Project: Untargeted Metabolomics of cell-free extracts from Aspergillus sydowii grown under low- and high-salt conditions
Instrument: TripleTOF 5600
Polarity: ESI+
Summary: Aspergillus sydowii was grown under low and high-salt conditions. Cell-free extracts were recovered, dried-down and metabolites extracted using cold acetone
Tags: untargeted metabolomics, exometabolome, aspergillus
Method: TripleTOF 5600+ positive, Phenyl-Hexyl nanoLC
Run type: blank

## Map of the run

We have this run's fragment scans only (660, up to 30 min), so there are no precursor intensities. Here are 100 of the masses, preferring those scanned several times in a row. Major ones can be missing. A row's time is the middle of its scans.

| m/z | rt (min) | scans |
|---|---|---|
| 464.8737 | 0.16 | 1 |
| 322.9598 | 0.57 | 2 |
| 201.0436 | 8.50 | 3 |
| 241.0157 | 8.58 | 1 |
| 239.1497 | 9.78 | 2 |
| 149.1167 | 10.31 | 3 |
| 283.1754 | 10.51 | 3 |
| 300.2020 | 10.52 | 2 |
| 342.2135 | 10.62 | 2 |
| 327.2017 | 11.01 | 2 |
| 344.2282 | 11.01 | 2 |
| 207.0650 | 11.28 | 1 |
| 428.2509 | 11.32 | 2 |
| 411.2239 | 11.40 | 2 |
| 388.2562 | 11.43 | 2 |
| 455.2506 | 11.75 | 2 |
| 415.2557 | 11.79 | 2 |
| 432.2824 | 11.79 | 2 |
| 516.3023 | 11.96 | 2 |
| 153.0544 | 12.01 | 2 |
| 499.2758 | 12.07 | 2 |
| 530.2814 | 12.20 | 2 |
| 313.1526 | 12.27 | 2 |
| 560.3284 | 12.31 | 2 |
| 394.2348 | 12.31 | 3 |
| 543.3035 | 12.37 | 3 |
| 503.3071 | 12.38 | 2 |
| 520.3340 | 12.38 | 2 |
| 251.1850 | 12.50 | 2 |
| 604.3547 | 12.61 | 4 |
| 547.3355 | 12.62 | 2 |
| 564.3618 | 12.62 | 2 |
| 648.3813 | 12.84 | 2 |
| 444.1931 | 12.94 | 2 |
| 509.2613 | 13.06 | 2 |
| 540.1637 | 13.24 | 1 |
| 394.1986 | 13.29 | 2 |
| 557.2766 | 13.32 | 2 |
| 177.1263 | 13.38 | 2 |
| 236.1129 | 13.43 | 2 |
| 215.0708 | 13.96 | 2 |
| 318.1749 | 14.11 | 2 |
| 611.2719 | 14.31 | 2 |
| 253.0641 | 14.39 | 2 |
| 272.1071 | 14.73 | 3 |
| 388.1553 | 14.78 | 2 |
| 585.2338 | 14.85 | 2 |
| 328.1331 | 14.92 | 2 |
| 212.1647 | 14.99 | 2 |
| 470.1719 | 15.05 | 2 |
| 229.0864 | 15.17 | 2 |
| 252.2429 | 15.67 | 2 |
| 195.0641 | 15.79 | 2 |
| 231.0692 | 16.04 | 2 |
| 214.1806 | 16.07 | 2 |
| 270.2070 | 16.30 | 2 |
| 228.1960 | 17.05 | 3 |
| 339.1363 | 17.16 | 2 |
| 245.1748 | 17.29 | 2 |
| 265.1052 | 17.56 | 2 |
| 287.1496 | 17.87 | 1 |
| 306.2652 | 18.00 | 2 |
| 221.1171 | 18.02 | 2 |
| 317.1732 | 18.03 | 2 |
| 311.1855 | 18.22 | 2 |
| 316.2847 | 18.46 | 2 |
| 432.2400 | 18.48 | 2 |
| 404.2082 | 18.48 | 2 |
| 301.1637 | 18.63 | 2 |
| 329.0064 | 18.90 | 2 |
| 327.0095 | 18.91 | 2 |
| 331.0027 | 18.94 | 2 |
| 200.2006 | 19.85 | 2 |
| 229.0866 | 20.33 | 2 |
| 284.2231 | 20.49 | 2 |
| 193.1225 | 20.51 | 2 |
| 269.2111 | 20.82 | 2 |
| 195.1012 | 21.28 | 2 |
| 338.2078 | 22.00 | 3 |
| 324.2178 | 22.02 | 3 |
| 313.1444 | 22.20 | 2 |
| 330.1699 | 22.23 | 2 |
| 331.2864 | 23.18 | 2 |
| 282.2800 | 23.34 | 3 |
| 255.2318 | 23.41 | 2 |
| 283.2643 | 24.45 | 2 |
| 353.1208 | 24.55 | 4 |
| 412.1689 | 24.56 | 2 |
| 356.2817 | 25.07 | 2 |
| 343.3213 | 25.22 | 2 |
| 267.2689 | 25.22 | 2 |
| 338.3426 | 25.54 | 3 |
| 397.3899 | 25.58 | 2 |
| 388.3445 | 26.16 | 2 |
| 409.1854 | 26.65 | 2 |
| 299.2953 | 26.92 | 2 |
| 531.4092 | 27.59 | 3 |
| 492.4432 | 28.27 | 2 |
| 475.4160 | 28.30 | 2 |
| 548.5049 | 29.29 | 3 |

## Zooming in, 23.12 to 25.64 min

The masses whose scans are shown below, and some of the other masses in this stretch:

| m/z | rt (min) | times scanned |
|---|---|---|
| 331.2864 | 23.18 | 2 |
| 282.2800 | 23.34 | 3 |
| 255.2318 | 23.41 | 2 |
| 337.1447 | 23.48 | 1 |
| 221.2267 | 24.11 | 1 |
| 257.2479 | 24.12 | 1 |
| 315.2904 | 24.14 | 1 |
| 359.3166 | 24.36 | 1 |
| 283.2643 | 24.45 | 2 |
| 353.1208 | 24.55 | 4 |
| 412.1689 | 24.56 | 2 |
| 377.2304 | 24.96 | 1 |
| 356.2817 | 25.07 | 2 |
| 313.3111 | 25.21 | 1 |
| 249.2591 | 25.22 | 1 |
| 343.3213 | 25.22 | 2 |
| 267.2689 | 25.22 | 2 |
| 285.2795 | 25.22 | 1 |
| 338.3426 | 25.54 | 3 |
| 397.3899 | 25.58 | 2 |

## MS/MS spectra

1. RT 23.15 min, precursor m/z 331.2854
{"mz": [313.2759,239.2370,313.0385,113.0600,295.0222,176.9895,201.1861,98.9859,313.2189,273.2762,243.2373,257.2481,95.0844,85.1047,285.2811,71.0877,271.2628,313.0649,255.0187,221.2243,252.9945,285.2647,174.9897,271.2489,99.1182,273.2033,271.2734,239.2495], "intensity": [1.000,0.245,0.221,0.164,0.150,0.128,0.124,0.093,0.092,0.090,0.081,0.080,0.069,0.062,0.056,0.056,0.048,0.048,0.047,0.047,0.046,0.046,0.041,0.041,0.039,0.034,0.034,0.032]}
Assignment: A weak lead: MG 16:0, C19H38O4, [M+H]+. Confidence 0.58.
Peak formulas, by exact mass: m/z 313.2759 C19H37O3+ loss of H2O | m/z 285.2811 C18H37O2+ loss of CH2O2 | m/z 271.2628 C17H35O2+ loss of C2H4O2 | m/z 257.2481 C16H33O2+ loss of C3H6O2 | m/z 239.2370 C16H31O+ loss of C3H8O3 | m/z 201.1861 C12H25O2+ loss of C7H14O2 | m/z 113.0600 C6H9O2+

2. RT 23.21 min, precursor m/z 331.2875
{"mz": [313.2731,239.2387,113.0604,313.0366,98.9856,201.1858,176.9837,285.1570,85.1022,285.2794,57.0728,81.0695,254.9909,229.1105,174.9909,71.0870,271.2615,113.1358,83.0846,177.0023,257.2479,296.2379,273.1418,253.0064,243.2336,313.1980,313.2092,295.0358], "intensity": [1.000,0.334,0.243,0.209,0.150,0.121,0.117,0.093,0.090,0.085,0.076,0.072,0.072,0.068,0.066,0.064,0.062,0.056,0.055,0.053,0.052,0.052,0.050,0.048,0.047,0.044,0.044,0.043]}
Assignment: Ion C19H39O4+, likely [M+H]+ of C19H38O4; structure open. Confidence 0.90.
Peak formulas, by exact mass: m/z 313.2731 C19H37O3+ loss of H2O | m/z 285.2794 C18H37O2+ loss of CH2O2 | m/z 257.2479 C16H33O2+ loss of C3H6O2 | m/z 243.2336 C15H31O2+ loss of C4H8O2 | m/z 239.2387 C16H31O+ loss of C3H8O3 | m/z 201.1858 C12H25O2+ loss of C7H14O2 | m/z 113.0604 C6H9O2+ | m/z 85.1022 C6H13+ | m/z 83.0846 C6H11+ | m/z 81.0695 C6H9+ | m/z 71.0870 C5H11+

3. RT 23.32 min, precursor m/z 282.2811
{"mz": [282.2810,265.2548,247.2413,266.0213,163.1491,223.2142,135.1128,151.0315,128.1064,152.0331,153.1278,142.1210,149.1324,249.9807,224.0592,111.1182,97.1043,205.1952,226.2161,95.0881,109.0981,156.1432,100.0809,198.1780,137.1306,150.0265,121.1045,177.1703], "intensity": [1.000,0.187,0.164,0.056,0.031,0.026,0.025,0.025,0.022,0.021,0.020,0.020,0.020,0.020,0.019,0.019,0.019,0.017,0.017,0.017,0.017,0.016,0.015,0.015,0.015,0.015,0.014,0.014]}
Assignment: Ion C18H36NO+, likely [M+H]+ of C18H35NO; structure open. Confidence 0.81.
Peak formulas, by exact mass: m/z 282.2810 C18H36NO+ precursor | m/z 265.2548 C18H33O+ loss of NH3 | m/z 247.2413 C18H31+ loss of H2O + NH3 | m/z 226.2161 C14H28NO+ loss of C4H8 | m/z 205.1952 C15H25+ | m/z 153.1278 C10H17O+ loss of C8H19N | m/z 149.1324 C11H17+ | m/z 128.1064 C7H14NO+ loss of C11H22 | m/z 111.1182 C8H15+ loss of C10H21NO

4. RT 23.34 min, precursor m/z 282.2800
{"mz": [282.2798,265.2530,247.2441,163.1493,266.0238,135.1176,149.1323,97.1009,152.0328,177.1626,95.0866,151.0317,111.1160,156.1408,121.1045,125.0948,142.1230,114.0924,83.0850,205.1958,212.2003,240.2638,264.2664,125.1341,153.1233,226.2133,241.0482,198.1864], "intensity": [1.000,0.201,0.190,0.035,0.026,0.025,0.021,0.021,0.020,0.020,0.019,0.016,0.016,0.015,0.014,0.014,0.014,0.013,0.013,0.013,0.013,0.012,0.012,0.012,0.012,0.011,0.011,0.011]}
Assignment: The ion is C18H36NO+. Confidence 1.00.
Peak formulas, by exact mass: m/z 282.2798 C18H36NO+ precursor | m/z 265.2530 C18H33O+ loss of NH3 | m/z 247.2441 C18H31+ loss of H2O + NH3 | m/z 212.2003 C13H26NO+ loss of C5H10 | m/z 205.1958 C15H25+ | m/z 198.1864 C12H24NO+ loss of C6H12 | m/z 149.1323 C11H17+ | m/z 142.1230 C8H16NO+ loss of C10H20 | m/z 135.1176 C10H15+ | m/z 125.1341 C9H17+ loss of C9H19NO | m/z 114.0924 C6H12NO+ loss of C12H24 | m/z 97.1009 C7H13+ loss of C11H23NO | m/z 95.0866 C7H11+ loss of C11H25NO | m/z 83.0850 C6H11+ loss of C12H25NO

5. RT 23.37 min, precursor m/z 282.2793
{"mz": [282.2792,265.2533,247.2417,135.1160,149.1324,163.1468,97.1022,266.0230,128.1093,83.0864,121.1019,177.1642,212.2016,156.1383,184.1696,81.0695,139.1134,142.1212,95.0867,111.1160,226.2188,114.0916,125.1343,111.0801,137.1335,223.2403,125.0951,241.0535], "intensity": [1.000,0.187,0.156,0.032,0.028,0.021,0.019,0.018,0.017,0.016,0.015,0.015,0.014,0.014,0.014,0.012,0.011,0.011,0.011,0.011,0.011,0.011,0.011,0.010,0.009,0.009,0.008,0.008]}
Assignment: The ion is C18H36NO+. Confidence 0.99. Class: Fatty Acyls.
Peak formulas, by exact mass: m/z 282.2792 C18H36NO+ precursor | m/z 265.2533 C18H33O+ loss of NH3 | m/z 247.2417 C18H31+ loss of H2O + NH3 | m/z 226.2188 C14H28NO+ loss of C4H8 | m/z 212.2016 C13H26NO+ loss of C5H10 | m/z 184.1696 C11H22NO+ loss of C7H14 | m/z 156.1383 C9H18NO+ loss of C9H18 | m/z 149.1324 C11H17+ | m/z 139.1134 C9H15O+ loss of C9H21N | m/z 137.1335 C10H17+ loss of C8H19NO | m/z 125.1343 C9H17+ loss of C9H19NO | m/z 121.1019 C9H13+ | m/z 114.0916 C6H12NO+ loss of C12H24 | m/z 111.0801 C7H11O+ loss of C11H25N | m/z 97.1022 C7H13+ loss of C11H23NO | m/z 95.0867 C7H11+ loss of C11H25NO | m/z 83.0864 C6H11+ loss of C12H25NO | m/z 81.0695 C6H9+

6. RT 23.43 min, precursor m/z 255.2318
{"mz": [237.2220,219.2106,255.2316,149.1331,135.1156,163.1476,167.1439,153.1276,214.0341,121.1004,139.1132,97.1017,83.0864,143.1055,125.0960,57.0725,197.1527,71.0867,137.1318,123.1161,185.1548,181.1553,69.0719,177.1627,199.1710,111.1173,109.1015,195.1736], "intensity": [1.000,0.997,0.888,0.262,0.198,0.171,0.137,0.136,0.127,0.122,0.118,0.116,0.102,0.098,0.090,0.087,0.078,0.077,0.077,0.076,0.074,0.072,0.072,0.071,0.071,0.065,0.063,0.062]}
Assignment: The ion is C16H31O2+. Confidence 1.00.
Peak formulas, by exact mass: m/z 255.2316 C16H31O2+ precursor | m/z 237.2220 C16H29O+ loss of H2O | m/z 219.2106 C16H27+ loss of 2 H2O | m/z 199.1710 C12H23O2+ loss of C4H8 | m/z 185.1548 C11H21O2+ loss of C5H10 | m/z 167.1439 C11H19O+ loss of C5H12O | m/z 153.1276 C10H17O+ loss of C6H14O | m/z 139.1132 C9H15O+ loss of C7H16O | m/z 137.1318 C10H17+ loss of C6H14O2 | m/z 125.0960 C8H13O+ loss of C8H18O | m/z 123.1161 C9H15+ loss of C7H16O2 | m/z 121.1004 C9H13+ | m/z 111.1173 C8H15+ loss of C8H16O2 | m/z 109.1015 C8H13+ loss of C8H18O2 | m/z 97.1017 C7H13+ loss of C9H18O2 | m/z 83.0864 C6H11+ loss of C10H20O2 | m/z 71.0867 C5H11+ loss of C11H20O2

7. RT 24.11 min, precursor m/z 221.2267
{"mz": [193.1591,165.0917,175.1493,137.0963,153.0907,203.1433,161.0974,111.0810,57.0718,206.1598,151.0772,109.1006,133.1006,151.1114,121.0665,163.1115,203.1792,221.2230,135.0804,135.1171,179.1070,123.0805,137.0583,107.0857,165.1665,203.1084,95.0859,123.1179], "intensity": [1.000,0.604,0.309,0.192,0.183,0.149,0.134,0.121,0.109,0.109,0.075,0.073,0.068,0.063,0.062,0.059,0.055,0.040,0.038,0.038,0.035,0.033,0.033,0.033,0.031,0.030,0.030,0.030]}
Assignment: Tentative composition C16H29+. The call may need more than this one scan.

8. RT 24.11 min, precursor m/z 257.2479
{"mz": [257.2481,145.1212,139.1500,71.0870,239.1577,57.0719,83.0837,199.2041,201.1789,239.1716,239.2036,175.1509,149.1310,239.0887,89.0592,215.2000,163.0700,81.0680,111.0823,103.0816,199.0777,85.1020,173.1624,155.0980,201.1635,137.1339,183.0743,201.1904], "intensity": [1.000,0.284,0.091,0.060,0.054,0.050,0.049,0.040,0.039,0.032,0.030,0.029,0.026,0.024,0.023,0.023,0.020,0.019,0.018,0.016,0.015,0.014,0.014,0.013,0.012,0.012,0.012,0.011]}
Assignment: Ion C16H33O2+, likely [M+H]+ of C16H32O2; structure open.

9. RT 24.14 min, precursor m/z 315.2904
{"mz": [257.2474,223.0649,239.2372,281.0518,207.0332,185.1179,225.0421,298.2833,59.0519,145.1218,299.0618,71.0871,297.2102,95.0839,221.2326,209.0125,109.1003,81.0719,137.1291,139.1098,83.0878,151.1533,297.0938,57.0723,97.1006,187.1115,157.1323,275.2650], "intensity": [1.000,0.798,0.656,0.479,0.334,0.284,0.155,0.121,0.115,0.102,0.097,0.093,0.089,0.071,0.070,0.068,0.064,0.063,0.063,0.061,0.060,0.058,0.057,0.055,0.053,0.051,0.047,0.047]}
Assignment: Ion C19H39O3+, likely [M+H]+ of C19H38O3; structure open.

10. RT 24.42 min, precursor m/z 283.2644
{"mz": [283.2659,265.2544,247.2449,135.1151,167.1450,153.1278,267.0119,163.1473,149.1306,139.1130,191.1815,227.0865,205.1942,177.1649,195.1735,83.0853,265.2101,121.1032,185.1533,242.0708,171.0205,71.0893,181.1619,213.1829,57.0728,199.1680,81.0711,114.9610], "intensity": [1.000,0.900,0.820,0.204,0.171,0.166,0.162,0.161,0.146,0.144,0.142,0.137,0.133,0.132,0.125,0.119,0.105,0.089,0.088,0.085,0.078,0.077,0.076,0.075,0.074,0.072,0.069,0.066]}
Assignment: The ion is C18H35O2+. Confidence 0.98. Class: Fatty Acyls. This scan alone may not settle the call.
Peak formulas, by exact mass: m/z 283.2659 C18H35O2+ precursor | m/z 265.2544 C18H33O+ loss of H2O | m/z 247.2449 C18H31+ loss of 2 H2O | m/z 185.1533 C11H21O2+ loss of C7H14 | m/z 167.1450 C11H19O+ loss of C7H16O | m/z 153.1278 C10H17O+ loss of C8H18O | m/z 139.1130 C9H15O+ loss of C9H20O | m/z 83.0853 C6H11+ | m/z 81.0711 C6H9+

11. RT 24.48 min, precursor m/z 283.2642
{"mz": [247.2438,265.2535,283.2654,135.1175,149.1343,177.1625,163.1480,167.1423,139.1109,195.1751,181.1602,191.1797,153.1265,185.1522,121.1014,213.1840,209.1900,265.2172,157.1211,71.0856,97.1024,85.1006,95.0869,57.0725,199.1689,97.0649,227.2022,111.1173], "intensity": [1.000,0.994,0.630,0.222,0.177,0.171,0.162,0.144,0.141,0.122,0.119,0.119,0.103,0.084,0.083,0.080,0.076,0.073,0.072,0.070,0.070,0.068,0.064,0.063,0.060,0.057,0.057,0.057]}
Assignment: The ion is C18H35O2+. Confidence 1.00.
Peak formulas, by exact mass: m/z 283.2654 C18H35O2+ precursor | m/z 265.2535 C18H33O+ loss of H2O | m/z 247.2438 C18H31+ loss of 2 H2O | m/z 227.2022 C14H27O2+ loss of C4H8 | m/z 209.1900 C14H25O+ loss of C4H10O | m/z 199.1689 C12H23O2+ loss of C6H12 | m/z 195.1751 C13H23O+ loss of C5H12O | m/z 181.1602 C12H21O+ loss of C6H14O | m/z 149.1343 C11H17+ | m/z 135.1175 C10H15+ | m/z 121.1014 C9H13+ | m/z 111.1173 C8H15+ loss of C10H20O2 | m/z 97.1024 C7H13+ loss of C11H22O2 | m/z 97.0649 C6H9O+ loss of C12H26O | m/z 95.0869 C7H11+ loss of C11H24O2 | m/z 85.1006 C6H13+ loss of C12H22O2 | m/z 71.0856 C5H11+

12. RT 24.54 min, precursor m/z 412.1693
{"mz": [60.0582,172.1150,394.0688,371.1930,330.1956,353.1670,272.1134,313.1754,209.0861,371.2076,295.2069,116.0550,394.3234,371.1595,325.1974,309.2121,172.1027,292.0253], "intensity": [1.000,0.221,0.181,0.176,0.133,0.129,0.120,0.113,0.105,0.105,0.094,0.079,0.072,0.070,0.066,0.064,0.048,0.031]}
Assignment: Formula candidates: C22H26N3O3S+, score 0.30.

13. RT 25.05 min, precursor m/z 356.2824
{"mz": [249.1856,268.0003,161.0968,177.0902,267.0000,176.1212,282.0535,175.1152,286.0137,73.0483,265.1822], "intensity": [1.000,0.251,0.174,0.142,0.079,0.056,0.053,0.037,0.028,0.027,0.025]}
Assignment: Tentative composition C20H38NO4+. This scan alone may not settle the call. Much of the strong signal is not assigned to this ion.

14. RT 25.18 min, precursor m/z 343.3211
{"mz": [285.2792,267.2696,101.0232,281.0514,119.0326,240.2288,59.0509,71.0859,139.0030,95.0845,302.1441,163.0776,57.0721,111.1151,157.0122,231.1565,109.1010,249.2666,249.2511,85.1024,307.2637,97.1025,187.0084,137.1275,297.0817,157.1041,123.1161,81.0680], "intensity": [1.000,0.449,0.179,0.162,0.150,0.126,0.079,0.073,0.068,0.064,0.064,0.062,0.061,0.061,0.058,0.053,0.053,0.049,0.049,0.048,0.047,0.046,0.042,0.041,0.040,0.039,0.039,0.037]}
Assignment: Formula candidates: C21H43O3+, score 0.62. If right, neutral C21H42O3, [M+H]+. Under C21H43O3+: peaks explained: 285.2792 C18H37O2+, 267.2696 C18H35O+, 109.1010 C8H13+, 97.1025 C7H13+, 85.1024 C6H13+, 71.0859 C5H11+.

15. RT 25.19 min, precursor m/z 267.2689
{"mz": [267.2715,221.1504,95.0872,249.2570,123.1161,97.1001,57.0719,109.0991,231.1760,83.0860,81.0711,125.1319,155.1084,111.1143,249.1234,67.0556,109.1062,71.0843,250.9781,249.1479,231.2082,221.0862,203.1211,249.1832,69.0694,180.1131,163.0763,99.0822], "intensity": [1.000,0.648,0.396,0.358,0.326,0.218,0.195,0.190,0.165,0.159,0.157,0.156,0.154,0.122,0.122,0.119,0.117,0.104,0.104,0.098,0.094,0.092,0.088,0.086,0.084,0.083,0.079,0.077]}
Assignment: The ion is C18H35O+.

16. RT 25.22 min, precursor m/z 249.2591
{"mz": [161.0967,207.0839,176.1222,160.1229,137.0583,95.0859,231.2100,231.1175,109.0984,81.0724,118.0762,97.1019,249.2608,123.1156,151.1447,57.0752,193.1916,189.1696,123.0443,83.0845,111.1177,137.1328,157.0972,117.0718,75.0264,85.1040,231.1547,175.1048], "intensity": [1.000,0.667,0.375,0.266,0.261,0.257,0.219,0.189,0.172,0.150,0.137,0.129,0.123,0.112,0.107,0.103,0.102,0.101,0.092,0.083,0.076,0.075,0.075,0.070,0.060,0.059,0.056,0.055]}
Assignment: Tentative composition C18H33+. This ion alone may not settle the call. Much of the strong signal is not assigned to this ion.

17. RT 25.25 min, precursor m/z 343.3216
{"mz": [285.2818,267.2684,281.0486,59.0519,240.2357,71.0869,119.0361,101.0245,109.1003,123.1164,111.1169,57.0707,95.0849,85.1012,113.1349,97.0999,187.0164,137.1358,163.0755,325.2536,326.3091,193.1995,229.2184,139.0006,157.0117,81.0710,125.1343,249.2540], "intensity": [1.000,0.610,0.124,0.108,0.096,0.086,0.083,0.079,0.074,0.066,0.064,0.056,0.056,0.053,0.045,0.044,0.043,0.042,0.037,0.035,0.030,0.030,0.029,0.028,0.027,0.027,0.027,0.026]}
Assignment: Ion C21H43O3+, likely [M+H]+ of C21H42O3; structure open. Confidence 0.97. Class: Fatty Acyls.
Peak formulas, by exact mass: m/z 285.2818 C18H37O2+ loss of C3H6O | m/z 267.2684 C18H35O+ loss of C3H8O2 | m/z 123.1164 C9H15+ | m/z 111.1169 C8H15+ | m/z 95.0849 C7H11+ | m/z 85.1012 C6H13+ | m/z 71.0869 C5H11+ | m/z 57.0707 C4H9+
Possible structures for C21H42O3 [M+H]+ (probability): Propylene glycol monostearate, CCCCCCCCCCCCCCCCCC(=O)OCC(C)O (10%) | 1-hydroxypropan-2-yl octadecanoate, CCCCCCCCCCCCCCCCCC(=O)OC(C)CO (6%) | 3-hydroxypropyl octadecanoate, CCCCCCCCCCCCCCCCCC(=O)OCCCO (4%) | not listed (80%)

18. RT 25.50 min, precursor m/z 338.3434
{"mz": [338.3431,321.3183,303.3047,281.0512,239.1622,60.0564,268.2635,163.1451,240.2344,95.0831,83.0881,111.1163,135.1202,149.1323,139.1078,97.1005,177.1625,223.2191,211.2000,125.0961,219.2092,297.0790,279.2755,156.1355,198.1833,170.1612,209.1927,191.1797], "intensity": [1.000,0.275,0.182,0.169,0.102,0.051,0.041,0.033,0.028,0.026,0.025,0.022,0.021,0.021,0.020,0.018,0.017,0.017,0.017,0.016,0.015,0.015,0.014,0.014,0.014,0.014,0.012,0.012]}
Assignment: A weak lead: FA 22:1 amide, C22H43NO, [M+H]+. Confidence 0.58.
Peak formulas, by exact mass: m/z 338.3431 C22H44NO+ precursor | m/z 321.3183 C22H41O+ loss of NH3 | m/z 303.3047 C22H39+ loss of H2O + NH3 | m/z 268.2635 C17H34NO+ loss of C5H10 | m/z 240.2344 C15H30NO+ loss of C7H14 | m/z 209.1927 C14H25O+ loss of C8H19N | m/z 149.1323 C11H17+ | m/z 125.0961 C8H13O+ | m/z 111.1163 C8H15+ | m/z 97.1005 C7H13+

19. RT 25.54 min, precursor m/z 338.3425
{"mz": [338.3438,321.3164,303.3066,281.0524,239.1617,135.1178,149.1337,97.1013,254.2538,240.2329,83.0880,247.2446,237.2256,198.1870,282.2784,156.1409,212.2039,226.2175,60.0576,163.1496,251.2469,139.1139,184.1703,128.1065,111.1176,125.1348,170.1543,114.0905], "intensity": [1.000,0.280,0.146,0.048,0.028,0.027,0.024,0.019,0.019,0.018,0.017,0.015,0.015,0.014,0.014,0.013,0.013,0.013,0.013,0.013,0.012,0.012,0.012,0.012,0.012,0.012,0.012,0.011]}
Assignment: The ion is C22H44NO+. Confidence 1.00. Class: Fatty Acyls.
Peak formulas, by exact mass: m/z 338.3438 C22H44NO+ precursor | m/z 321.3164 C22H41O+ loss of NH3 | m/z 303.3066 C22H39+ loss of H2O + NH3 | m/z 282.2784 C18H36NO+ loss of C4H8 | m/z 240.2329 C15H30NO+ loss of C7H14 | m/z 226.2175 C14H28NO+ loss of C8H16 | m/z 198.1870 C12H24NO+ loss of C10H20 | m/z 184.1703 C11H22NO+ loss of C11H22 | m/z 170.1543 C10H20NO+ loss of C12H24 | m/z 163.1496 C12H19+ | m/z 149.1337 C11H17+ | m/z 135.1178 C10H15+ | m/z 128.1065 C7H14NO+ | m/z 114.0905 C6H12NO+ | m/z 111.1176 C8H15+ | m/z 97.1013 C7H13+

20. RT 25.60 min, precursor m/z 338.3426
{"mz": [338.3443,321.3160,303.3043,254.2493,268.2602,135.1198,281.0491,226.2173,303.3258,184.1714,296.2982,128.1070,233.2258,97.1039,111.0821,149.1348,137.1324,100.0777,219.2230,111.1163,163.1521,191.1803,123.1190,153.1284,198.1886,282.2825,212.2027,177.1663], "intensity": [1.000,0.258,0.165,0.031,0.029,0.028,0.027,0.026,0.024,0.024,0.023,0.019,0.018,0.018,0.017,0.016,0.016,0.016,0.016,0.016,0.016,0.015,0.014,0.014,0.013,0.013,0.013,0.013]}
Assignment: Ion C22H44NO+, likely [M+H]+ of C22H43NO; structure open. Confidence 0.97. Class: Fatty Acyls.
Peak formulas, by exact mass: m/z 338.3443 C22H44NO+ precursor | m/z 321.3160 C22H41O+ loss of NH3 | m/z 303.3043 C22H39+ loss of H2O + NH3 | m/z 296.2982 C19H38NO+ loss of C3H6 | m/z 282.2825 C18H36NO+ loss of C4H8 | m/z 254.2493 C16H32NO+ loss of C6H12 | m/z 226.2173 C14H28NO+ loss of C8H16 | m/z 212.2027 C13H26NO+ loss of C9H18 | m/z 184.1714 C11H22NO+ loss of C11H22 | m/z 153.1284 C10H17O+ loss of C12H27N | m/z 137.1324 C10H17+ | m/z 128.1070 C7H14NO+ | m/z 111.1163 C8H15+ | m/z 111.0821 C7H11O+

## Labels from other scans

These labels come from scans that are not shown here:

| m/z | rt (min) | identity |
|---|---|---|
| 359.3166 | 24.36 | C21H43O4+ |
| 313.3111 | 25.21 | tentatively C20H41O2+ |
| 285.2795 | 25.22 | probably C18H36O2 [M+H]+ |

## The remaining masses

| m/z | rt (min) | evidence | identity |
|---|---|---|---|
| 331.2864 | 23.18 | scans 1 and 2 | tentatively MG 16:0, C19H38O4 [M+H]+ |
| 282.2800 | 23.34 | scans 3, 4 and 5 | probably C18H35NO [M+H]+ |
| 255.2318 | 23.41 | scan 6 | C16H31O2+ |
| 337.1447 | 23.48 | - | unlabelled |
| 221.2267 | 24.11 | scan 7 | tentatively C16H29+ |
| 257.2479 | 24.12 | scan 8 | probably C16H32O2 [M+H]+ |
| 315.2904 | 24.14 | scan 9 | probably C19H38O3 [M+H]+ |
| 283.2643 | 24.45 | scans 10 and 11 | probably C18H35O2+ |
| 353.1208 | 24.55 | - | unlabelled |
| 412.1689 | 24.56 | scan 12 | unlabelled |
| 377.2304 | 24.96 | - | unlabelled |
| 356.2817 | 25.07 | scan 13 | tentatively C20H38NO4+ (the spectrum may be mixed) |
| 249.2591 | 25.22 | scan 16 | tentatively C18H33+ (the spectrum may be mixed) |
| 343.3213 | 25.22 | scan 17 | probably C21H42O3 [M+H]+ |
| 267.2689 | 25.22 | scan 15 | probably C18H35O+ |
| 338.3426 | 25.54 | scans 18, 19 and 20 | tentatively FA 22:1 amide, C22H43NO [M+H]+, usually a lab contaminant |
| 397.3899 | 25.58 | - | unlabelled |